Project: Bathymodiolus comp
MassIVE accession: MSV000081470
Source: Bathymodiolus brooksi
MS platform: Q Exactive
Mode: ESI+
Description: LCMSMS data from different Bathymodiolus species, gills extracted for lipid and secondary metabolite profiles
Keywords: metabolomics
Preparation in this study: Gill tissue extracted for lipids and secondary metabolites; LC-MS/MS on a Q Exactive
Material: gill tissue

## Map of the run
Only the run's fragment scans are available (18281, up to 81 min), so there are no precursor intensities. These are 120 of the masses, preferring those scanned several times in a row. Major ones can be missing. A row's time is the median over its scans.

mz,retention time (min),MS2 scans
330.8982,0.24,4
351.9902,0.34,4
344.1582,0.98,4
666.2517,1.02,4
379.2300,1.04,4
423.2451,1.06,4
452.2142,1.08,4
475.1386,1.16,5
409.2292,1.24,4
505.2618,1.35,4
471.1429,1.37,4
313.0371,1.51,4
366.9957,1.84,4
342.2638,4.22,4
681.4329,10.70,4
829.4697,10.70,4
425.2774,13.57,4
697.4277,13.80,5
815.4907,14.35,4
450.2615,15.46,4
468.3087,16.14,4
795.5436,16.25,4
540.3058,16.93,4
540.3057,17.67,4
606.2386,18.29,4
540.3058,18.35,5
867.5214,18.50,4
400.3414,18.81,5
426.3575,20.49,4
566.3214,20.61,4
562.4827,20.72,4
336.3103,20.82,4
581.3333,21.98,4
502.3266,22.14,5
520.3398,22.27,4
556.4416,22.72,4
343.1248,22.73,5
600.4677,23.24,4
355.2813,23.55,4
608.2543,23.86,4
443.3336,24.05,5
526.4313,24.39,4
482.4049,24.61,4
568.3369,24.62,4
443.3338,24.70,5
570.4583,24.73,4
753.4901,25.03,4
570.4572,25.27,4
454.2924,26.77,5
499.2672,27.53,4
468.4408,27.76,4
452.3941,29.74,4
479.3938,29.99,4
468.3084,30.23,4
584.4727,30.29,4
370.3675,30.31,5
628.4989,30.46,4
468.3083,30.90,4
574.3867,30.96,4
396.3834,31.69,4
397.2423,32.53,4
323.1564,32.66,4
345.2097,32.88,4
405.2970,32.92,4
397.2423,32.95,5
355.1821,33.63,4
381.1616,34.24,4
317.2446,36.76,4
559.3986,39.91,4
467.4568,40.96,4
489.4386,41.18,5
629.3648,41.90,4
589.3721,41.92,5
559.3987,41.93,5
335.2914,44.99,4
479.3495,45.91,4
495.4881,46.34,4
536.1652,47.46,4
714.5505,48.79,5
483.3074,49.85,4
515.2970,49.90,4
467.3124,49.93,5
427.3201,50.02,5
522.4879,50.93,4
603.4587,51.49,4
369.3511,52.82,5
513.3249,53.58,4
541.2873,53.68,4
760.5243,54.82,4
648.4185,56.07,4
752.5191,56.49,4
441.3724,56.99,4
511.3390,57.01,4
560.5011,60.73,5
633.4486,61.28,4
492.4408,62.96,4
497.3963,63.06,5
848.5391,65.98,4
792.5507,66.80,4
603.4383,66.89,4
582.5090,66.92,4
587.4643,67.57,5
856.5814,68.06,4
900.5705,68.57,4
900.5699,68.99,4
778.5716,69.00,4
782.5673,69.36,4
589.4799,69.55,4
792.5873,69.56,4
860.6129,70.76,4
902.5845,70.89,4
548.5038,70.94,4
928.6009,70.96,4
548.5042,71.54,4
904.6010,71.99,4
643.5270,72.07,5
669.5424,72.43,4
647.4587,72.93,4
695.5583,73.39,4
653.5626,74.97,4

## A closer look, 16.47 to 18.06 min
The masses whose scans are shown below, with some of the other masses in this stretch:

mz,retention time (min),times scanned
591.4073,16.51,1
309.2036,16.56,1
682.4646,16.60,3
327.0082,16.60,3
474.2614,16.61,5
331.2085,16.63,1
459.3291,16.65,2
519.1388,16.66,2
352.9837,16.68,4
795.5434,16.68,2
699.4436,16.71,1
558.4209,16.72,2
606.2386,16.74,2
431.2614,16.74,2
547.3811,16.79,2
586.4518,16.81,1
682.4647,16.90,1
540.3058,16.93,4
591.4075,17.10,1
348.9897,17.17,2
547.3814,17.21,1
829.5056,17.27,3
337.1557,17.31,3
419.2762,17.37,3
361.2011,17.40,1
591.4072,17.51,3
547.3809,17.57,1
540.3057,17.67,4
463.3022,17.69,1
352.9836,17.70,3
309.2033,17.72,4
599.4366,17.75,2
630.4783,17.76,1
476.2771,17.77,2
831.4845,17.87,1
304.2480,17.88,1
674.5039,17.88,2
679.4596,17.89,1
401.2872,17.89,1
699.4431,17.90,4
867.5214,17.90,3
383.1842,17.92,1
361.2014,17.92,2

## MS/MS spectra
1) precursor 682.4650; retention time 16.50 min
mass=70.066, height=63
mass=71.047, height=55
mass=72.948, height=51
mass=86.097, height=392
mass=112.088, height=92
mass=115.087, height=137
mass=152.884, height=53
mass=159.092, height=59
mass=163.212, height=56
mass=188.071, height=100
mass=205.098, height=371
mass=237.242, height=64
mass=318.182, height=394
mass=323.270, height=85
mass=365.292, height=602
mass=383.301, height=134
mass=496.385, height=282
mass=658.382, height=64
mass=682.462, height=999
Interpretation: Low-mass fragments fit 159.092 C10H11N2+, 115.087 C5H11N2O+, 112.088 C5H10N3+, 86.097 C5H12N+.

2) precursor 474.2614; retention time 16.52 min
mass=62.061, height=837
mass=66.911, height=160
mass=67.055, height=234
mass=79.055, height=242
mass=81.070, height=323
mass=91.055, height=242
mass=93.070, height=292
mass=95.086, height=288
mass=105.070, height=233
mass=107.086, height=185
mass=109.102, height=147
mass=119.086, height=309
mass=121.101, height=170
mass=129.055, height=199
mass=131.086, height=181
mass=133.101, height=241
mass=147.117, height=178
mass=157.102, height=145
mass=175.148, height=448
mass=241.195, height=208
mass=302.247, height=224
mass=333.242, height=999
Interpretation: Ion formula C23H41NO7P+; adduct and structure open. Class: Glycerophospholipids.
Fragment ions:
62.061 C2H8NO+
67.055 C5H7+
79.055 C6H7+
81.070 C6H9+
91.055 C7H7+
93.070 C7H9+
95.086 C7H11+
105.070 C8H9+
107.086 C8H11+
109.102 C8H13+
119.086 C9H11+
121.101 C9H13+
129.055 C6H9O3+
131.086 C10H11+
133.101 C10H13+
147.117 C11H15+
157.102 C12H13+
175.148 C13H19+

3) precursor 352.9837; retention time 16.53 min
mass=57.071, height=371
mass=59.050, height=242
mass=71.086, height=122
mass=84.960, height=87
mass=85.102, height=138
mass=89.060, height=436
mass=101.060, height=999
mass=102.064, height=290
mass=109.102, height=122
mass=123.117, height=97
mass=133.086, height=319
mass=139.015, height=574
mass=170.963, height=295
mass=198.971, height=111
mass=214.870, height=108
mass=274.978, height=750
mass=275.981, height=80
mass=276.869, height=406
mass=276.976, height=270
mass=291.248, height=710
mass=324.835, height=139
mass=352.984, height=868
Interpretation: Low-mass fragments fit 133.086 C6H13O3+, 123.117 C9H15+, 109.102 C8H13+, 101.060 C5H9O2+, 89.060 C4H9O2+, 85.102 C6H13+, 71.086 C5H11+, 59.050 C3H7O+.

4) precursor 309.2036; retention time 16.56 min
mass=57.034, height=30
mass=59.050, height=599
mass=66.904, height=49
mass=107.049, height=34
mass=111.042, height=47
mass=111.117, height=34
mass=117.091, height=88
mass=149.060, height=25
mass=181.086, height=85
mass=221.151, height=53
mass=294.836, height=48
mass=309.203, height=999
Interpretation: Tentatively 2,2,4-Trimethyl-1,3-pentadienol diisobutyrate, CC(C)C(=O)OCC(C)(C)C(OC(=O)C(C)C)C(C)C (C16H30O4, [M+Na]+).
Fragment ions:
57.034 C3H5O+
59.050 C3H7O+
107.049 C7H7O+
111.042 C4H8NaO2+
111.117 C8H15+
117.091 C6H13O2+
221.151 C12H22NaO2+ loss of C4H8O2
309.203 C16H30NaO4+ precursor
Structure candidates for C16H30O4 [M+Na]+, most likely first:
0.52 2,2,4-Trimethyl-1,3-pentadienol diisobutyrate, CC(C)C(=O)OCC(C)(C)C(OC(=O)C(C)C)C(C)C
0.48 something else

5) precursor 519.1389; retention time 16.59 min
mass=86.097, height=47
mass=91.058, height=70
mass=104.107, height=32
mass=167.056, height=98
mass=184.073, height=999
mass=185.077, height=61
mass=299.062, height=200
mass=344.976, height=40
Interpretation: Likely metal adduct ion.

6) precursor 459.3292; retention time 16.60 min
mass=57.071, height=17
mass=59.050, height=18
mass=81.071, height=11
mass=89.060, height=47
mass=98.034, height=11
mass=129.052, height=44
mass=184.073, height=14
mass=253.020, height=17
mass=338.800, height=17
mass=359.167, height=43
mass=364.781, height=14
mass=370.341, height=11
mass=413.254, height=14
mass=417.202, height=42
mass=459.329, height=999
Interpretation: Low-mass fragments fit 89.060 C4H9O2+, 81.071 C6H9+, 57.071 C4H9+.

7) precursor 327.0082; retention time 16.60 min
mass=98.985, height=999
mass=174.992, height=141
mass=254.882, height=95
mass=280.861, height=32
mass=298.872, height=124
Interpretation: Tentative composition C9H19Cl3O4P+.

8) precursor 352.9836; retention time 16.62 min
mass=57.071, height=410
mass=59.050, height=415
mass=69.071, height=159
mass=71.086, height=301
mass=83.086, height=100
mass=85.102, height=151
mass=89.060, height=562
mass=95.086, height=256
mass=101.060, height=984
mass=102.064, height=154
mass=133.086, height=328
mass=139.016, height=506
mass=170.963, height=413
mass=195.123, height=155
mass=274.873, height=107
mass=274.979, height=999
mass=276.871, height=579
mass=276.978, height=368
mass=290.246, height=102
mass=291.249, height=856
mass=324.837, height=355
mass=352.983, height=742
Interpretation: Low-mass fragments fit 133.086 C6H13O3+, 101.060 C5H9O2+, 95.086 C7H11+, 89.060 C4H9O2+, 85.102 C6H13+, 71.086 C5H11+.

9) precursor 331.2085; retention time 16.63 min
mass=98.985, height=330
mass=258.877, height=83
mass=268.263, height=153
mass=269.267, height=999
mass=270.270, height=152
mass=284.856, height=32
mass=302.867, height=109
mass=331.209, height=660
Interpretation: Ion formula C15H32NaO6+; adduct and structure open. This ion alone may not settle the call. Some main peaks are unassigned, so the spectrum may be mixed.

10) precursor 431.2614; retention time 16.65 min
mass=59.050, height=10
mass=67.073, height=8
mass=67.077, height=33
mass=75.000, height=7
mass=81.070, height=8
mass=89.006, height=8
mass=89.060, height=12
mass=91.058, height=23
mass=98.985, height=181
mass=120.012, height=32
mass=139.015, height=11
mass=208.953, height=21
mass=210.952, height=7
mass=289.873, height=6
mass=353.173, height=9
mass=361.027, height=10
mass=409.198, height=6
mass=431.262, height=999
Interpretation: Ion C20H40NaO8+, likely [M+Na]+ of C20H40O8; structure open. Class: Carboxylic acids and derivatives. This ion alone may not settle the call.
Fragment ions:
59.050 C3H7O+
81.070 C6H9+
89.060 C4H9O2+
431.262 C20H40NaO8+ precursor

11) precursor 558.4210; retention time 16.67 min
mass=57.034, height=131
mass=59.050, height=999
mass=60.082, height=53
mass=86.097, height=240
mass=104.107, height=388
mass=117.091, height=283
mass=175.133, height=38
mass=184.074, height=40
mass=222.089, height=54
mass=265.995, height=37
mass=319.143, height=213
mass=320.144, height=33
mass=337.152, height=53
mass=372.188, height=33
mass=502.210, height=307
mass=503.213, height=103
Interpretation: Ion formula C27H60NO10+; adduct and structure open. Class: Organooxygen compounds.
Fragment ions:
57.034 C3H5O+
59.050 C3H7O+
117.091 C6H13O2+

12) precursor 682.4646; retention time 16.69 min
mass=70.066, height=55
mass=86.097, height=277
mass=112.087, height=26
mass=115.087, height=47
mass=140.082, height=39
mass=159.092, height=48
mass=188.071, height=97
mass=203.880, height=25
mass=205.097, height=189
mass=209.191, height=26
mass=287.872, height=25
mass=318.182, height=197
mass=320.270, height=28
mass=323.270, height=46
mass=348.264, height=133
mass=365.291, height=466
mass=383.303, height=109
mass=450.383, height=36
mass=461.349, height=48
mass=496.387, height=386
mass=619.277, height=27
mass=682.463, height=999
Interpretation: Ion C37H60N7O5+, likely [M+H]+ of C37H59N7O5; structure open. Class: Carboxylic acids and derivatives.
Fragment ions:
70.066 C4H8N+
86.097 C5H12N+
112.087 C5H10N3+
115.087 C5H11N2O+
140.082 C6H10N3O+
159.092 C10H11N2+
188.071 C11H10NO2+
205.097 C11H13N2O2+
209.191 C14H25O+
318.182 C17H24N3O3+
320.270 C19H34N3O+
323.270 C19H35N2O2+
348.264 C18H32N6O+•
383.303 C20H39N4O3+
461.349 C26H45N4O3+
496.387 C26H50N5O4+
682.463 C37H60N7O5+ precursor
Structure candidates for C37H59N7O5 [M+H]+, most likely first:
0.12 CCCCC=CCCCCCCCC(=O)NC(CCCNC(=N)N)C(=O)NC(C(=O)NC(Cc1c[nH]c2ccccc12)C(=O)O)C(C)CC (in silico)
0.88 something else

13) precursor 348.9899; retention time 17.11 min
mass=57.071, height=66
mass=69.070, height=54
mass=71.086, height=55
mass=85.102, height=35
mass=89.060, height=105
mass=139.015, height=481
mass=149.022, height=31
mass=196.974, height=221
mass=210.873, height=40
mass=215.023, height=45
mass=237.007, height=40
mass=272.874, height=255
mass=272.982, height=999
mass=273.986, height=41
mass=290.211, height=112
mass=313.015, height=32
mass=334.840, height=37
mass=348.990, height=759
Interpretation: [M+Na]+ of C9H18Cl3O4P; probably Tris(1-chloro-2-propyl)phosphate, CC(CCl)OP(=O)(OC(C)CCl)OC(C)CCl or a near isomer. Class: Organic phosphoric acids and derivatives.
Fragment ions:
57.071 C4H9+
69.070 C5H9+
71.086 C5H11+
196.974 C3H8ClNaO4P+
348.990 C9H18Cl3NaO4P+ precursor
Structure candidates for C9H18Cl3O4P [M+Na]+, most likely first:
0.47 Tris(1-chloro-2-propyl)phosphate, CC(CCl)OP(=O)(OC(C)CCl)OC(C)CCl
0.09 Tris(3-chloropropyl) phosphate, O=P(OCCCCl)(OCCCCl)OCCCCl
0.06 Tris(2-chloropropyl) phosphate, CC(Cl)COP(=O)(OCC(C)Cl)OCC(C)Cl
0.05 bis(1-chloropropan-2-yl) 2-chloropropyl phosphate, CC(Cl)COP(=O)(OC(C)CCl)OC(C)CCl
0.33 something else

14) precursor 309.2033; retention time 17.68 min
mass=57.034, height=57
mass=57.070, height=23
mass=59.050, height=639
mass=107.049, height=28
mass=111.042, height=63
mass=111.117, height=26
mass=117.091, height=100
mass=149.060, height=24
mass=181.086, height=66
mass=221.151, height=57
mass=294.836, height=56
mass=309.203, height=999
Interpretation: Tentatively 2,2,4-Trimethyl-1,3-pentadienol diisobutyrate, CC(C)C(=O)OCC(C)(C)C(OC(=O)C(C)C)C(C)C (C16H30O4, [M+Na]+).
Fragment ions:
57.034 C3H5O+
59.050 C3H7O+
107.049 C7H7O+
111.042 C4H8NaO2+
111.117 C8H15+
117.091 C6H13O2+
221.151 C12H22NaO2+ loss of C4H8O2
309.203 C16H30NaO4+ precursor
Structure candidates for C16H30O4 [M+Na]+, most likely first:
0.52 2,2,4-Trimethyl-1,3-pentadienol diisobutyrate, CC(C)C(=O)OCC(C)(C)C(OC(=O)C(C)C)C(C)C
0.48 something else

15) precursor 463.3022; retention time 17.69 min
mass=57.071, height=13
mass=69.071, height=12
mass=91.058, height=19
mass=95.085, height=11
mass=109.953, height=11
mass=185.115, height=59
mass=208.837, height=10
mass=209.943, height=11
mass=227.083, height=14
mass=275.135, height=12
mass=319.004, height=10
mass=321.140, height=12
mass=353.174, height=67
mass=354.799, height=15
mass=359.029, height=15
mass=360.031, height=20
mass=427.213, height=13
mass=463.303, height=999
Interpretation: Low-mass fragments fit 95.085 C7H11+, 57.071 C4H9+.

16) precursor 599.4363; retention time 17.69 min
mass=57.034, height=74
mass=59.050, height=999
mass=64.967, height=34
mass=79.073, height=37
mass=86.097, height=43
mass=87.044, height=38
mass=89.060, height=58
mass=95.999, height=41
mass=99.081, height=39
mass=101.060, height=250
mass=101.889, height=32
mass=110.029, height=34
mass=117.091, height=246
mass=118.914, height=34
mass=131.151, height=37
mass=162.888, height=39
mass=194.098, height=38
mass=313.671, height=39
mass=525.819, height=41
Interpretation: Tentatively CC(O)COC(C)COC(C)COC(C)COC(C)COCC(C)OCC(C)OCC(C)OCC(C)OCC(C)O or a related isomer (C30H62O11, [M+H]+). Class: Organooxygen compounds.
Fragment ions:
57.034 C3H5O+
59.050 C3H7O+
89.060 C4H9O2+
101.060 C5H9O2+
117.091 C6H13O2+

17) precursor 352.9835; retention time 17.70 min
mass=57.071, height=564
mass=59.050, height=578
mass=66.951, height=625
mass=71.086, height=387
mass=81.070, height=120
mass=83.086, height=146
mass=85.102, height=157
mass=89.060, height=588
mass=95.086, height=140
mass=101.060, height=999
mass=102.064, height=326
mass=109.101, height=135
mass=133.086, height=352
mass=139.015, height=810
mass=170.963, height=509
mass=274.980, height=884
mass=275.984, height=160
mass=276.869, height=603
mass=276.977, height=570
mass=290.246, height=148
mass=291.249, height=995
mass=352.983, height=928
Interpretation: Low-mass fragments fit 133.086 C6H13O3+, 109.101 C8H13+, 101.060 C5H9O2+, 95.086 C7H11+, 89.060 C4H9O2+, 85.102 C6H13+, 83.086 C6H11+, 81.070 C6H9+, 71.086 C5H11+.

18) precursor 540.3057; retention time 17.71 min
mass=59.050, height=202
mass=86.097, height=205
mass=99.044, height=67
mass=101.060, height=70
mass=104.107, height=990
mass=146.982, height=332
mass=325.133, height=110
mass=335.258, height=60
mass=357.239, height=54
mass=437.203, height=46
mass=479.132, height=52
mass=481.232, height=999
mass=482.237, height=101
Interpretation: Ion formula C26H48NNaO7P+; adduct and structure open. Class: Glycerophospholipids.
Fragment ions:
59.050 C3H7O+
86.097 C5H12N+
99.044 C5H7O2+
101.060 C5H9O2+
104.107 C5H14NO+
146.982 C2H5NaO4P+
335.258 C21H35O3+

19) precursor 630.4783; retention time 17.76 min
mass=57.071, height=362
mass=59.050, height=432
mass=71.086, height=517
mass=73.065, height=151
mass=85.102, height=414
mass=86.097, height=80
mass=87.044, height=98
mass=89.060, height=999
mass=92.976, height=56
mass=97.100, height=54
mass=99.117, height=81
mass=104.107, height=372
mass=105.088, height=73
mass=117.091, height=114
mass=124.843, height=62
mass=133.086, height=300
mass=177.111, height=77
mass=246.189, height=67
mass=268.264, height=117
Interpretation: Ion formula C31H68NO11+; adduct and structure open. Class: Organooxygen compounds.
Fragment ions:
57.071 C4H9+
59.050 C3H7O+
71.086 C5H11+
73.065 C4H9O+
85.102 C6H13+
87.044 C4H7O2+
89.060 C4H9O2+
99.117 C7H15+
117.091 C6H13O2+
133.086 C6H13O3+
268.264 C17H34NO+

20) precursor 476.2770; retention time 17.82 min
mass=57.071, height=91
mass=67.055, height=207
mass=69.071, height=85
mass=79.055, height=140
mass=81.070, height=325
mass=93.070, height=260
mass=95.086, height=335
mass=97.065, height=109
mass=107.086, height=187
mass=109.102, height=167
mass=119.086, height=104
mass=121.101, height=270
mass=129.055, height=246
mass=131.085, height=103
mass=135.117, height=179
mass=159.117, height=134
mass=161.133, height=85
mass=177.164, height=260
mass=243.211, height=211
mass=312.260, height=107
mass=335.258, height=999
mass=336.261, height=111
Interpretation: Level 3: LPE 18:3 | C23H42NO7P | [M+H]+. Double-bond position and branching are not determined.
Fragment ions:
57.071 C4H9+
67.055 C5H7+
69.071 C5H9+
79.055 C6H7+
81.070 C6H9+
93.070 C7H9+
95.086 C7H11+
97.065 C6H9O+
107.086 C8H11+
109.102 C8H13+
119.086 C9H11+
121.101 C9H13+
129.055 C6H9O3+
131.085 C10H11+
135.117 C10H15+
159.117 C12H15+
161.133 C12H17+
177.164 C13H21+
243.211 C18H27+
335.258 C21H35O3+

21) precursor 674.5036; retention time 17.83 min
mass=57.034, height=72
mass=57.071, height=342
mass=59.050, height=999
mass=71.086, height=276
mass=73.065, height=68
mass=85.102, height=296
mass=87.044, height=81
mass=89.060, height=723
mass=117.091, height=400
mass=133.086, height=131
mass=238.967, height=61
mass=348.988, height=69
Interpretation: Ion C33H72NO12+, likely [M+NH4]+ of C33H68O12; structure open. Class: Organooxygen compounds.
Fragment ions:
57.034 C3H5O+
57.071 C4H9+
59.050 C3H7O+
71.086 C5H11+
73.065 C4H9O+
85.102 C6H13+
87.044 C4H7O2+
89.060 C4H9O2+
117.091 C6H13O2+
133.086 C6H13O3+

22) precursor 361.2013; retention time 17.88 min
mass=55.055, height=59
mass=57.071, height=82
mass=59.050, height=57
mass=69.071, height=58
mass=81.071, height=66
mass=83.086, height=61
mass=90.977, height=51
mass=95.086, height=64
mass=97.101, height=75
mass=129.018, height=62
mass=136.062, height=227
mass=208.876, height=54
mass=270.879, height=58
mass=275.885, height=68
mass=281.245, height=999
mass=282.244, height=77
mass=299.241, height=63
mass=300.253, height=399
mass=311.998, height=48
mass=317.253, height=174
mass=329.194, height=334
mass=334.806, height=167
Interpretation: Tentative composition C16H34NaO5S+.

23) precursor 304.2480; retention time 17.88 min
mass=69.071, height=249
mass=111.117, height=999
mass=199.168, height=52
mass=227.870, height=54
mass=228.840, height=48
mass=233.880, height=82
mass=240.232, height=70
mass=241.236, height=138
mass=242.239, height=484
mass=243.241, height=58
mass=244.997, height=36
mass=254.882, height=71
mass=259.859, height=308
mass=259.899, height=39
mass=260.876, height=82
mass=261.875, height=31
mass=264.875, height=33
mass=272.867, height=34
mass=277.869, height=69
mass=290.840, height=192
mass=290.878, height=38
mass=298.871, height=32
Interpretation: Tentatively 2,2,4-Trimethyl-1,3-pentadienol diisobutyrate, CC(C)C(=O)OCC(C)(C)C(OC(=O)C(C)C)C(C)C (C16H30O4, [M+NH4]+).
Fragment ions:
69.071 C5H9+
111.117 C8H15+
Structure candidates for C16H30O4 [M+NH4]+, most likely first:
0.69 2,2,4-Trimethyl-1,3-pentadienol diisobutyrate, CC(C)C(=O)OCC(C)(C)C(OC(=O)C(C)C)C(C)C
0.05 (3-butanoyloxy-2,2,4-trimethylpentyl) butanoate, CCCC(=O)OCC(C)(C)C(OC(=O)CCC)C(C)C
0.26 something else

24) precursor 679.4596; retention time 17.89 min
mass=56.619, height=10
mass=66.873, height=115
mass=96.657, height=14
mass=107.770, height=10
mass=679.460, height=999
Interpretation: Ion formula C33H68NaO12+; adduct and structure open. This ion alone may not settle the call.

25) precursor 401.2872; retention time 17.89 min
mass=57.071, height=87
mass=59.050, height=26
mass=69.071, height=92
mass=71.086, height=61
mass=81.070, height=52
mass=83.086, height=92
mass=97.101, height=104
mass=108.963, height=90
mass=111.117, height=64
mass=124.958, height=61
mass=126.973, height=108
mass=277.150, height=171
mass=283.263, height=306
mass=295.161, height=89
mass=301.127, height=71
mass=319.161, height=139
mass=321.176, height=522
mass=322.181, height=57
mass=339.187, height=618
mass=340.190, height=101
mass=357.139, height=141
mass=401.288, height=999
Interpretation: Low-mass fragments fit 111.117 C8H15+, 97.101 C7H13+, 83.086 C6H11+, 81.070 C6H9+, 71.086 C5H11+, 69.071 C5H9+.

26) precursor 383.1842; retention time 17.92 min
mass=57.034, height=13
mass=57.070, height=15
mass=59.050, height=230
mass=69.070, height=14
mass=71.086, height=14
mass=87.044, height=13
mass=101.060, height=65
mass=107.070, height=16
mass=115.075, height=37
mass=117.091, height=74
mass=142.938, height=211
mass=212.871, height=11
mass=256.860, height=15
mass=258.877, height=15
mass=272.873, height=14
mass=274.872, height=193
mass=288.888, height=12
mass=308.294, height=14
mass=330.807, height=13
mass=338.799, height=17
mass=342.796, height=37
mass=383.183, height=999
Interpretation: Low-mass fragments fit 117.091 C6H13O2+, 115.075 C6H11O2+, 107.070 C4H11O3+, 101.060 C5H9O2+, 87.044 C4H7O2+, 71.086 C5H11+, 69.070 C5H9+, 57.070 C4H9+, 57.034 C3H5O+.

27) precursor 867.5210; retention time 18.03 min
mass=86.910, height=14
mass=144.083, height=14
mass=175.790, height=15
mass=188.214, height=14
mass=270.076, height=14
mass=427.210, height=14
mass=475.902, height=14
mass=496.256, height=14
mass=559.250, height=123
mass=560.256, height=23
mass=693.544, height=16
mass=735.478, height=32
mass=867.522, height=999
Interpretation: Tentative composition C48H76NaO12+. A better scan would help confirm this.

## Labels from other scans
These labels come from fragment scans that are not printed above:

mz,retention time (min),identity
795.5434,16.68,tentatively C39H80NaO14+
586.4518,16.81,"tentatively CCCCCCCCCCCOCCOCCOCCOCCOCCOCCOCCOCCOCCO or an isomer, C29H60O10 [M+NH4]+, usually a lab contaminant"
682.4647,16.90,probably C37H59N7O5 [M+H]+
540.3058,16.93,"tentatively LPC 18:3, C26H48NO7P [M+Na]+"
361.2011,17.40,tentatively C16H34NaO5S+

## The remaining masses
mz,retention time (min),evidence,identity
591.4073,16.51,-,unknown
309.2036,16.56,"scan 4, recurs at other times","tentatively 2,2,4-Trimethyl-1,3-pentadienol diisobutyrate, C16H30O4 [M+Na]+, usually a lab contaminant (perhaps background, or a peak's tail)"
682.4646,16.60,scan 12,probably C37H59N7O5 [M+H]+
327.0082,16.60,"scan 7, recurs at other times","tentatively C9H19Cl3O4P+ (perhaps background, or a peak's tail)"
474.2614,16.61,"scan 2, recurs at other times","C23H41NO7P+ (perhaps background, or a peak's tail)"
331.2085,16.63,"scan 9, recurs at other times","probably C15H32NaO6+ (the spectrum may be mixed) (perhaps background, or a peak's tail)"
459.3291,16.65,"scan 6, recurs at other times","unknown (perhaps background, or a peak's tail)"
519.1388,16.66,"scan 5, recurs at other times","probably a metal adduct ion (perhaps background, or a peak's tail)"
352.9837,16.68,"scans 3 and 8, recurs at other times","unknown (perhaps background, or a peak's tail)"
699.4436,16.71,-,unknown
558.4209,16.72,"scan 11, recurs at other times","C27H60NO10+ (perhaps background, or a peak's tail)"
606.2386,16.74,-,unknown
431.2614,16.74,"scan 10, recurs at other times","probably C20H40O8 [M+Na]+ (perhaps background, or a peak's tail)"
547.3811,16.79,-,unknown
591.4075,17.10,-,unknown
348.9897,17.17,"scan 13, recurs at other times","likely Tris(1-chloro-2-propyl)phosphate or an isomer, C9H18Cl3O4P [M+Na]+, usually a lab contaminant (perhaps background, or a peak's tail)"
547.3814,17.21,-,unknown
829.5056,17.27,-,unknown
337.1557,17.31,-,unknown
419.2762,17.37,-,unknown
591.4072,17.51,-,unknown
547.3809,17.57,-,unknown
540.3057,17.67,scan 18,C26H48NNaO7P+
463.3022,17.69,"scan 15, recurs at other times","unknown (perhaps background, or a peak's tail)"
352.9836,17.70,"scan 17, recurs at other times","unknown (perhaps background, or a peak's tail)"
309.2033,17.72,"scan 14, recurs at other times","tentatively 2,2,4-Trimethyl-1,3-pentadienol diisobutyrate, C16H30O4 [M+Na]+, usually a lab contaminant (perhaps background, or a peak's tail)"
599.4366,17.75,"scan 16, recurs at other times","tentatively CC(O)COC(C)COC(C)COC(C)COC(C)COCC(C)OCC(C)OCC(C)OCC(C)OCC(C)O or an isomer, C30H62O11 [M+H]+, usually a lab contaminant (perhaps background, or a peak's tail)"
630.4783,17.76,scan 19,C31H68NO11+
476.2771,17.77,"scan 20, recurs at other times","LPE 18:3, C23H42NO7P [M+H]+ (perhaps background, or a peak's tail)"
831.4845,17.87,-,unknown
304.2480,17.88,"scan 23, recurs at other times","tentatively 2,2,4-Trimethyl-1,3-pentadienol diisobutyrate, C16H30O4 [M+NH4]+, usually a lab contaminant (perhaps background, or a peak's tail)"
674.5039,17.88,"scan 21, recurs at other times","probably C33H68O12 [M+NH4]+ (perhaps background, or a peak's tail)"
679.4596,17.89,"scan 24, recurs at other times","probably C33H68NaO12+ (perhaps background, or a peak's tail)"
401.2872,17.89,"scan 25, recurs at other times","unknown (perhaps background, or a peak's tail)"
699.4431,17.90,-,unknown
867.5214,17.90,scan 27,tentatively C48H76NaO12+
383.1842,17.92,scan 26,unknown
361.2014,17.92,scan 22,tentatively C16H34NaO5S+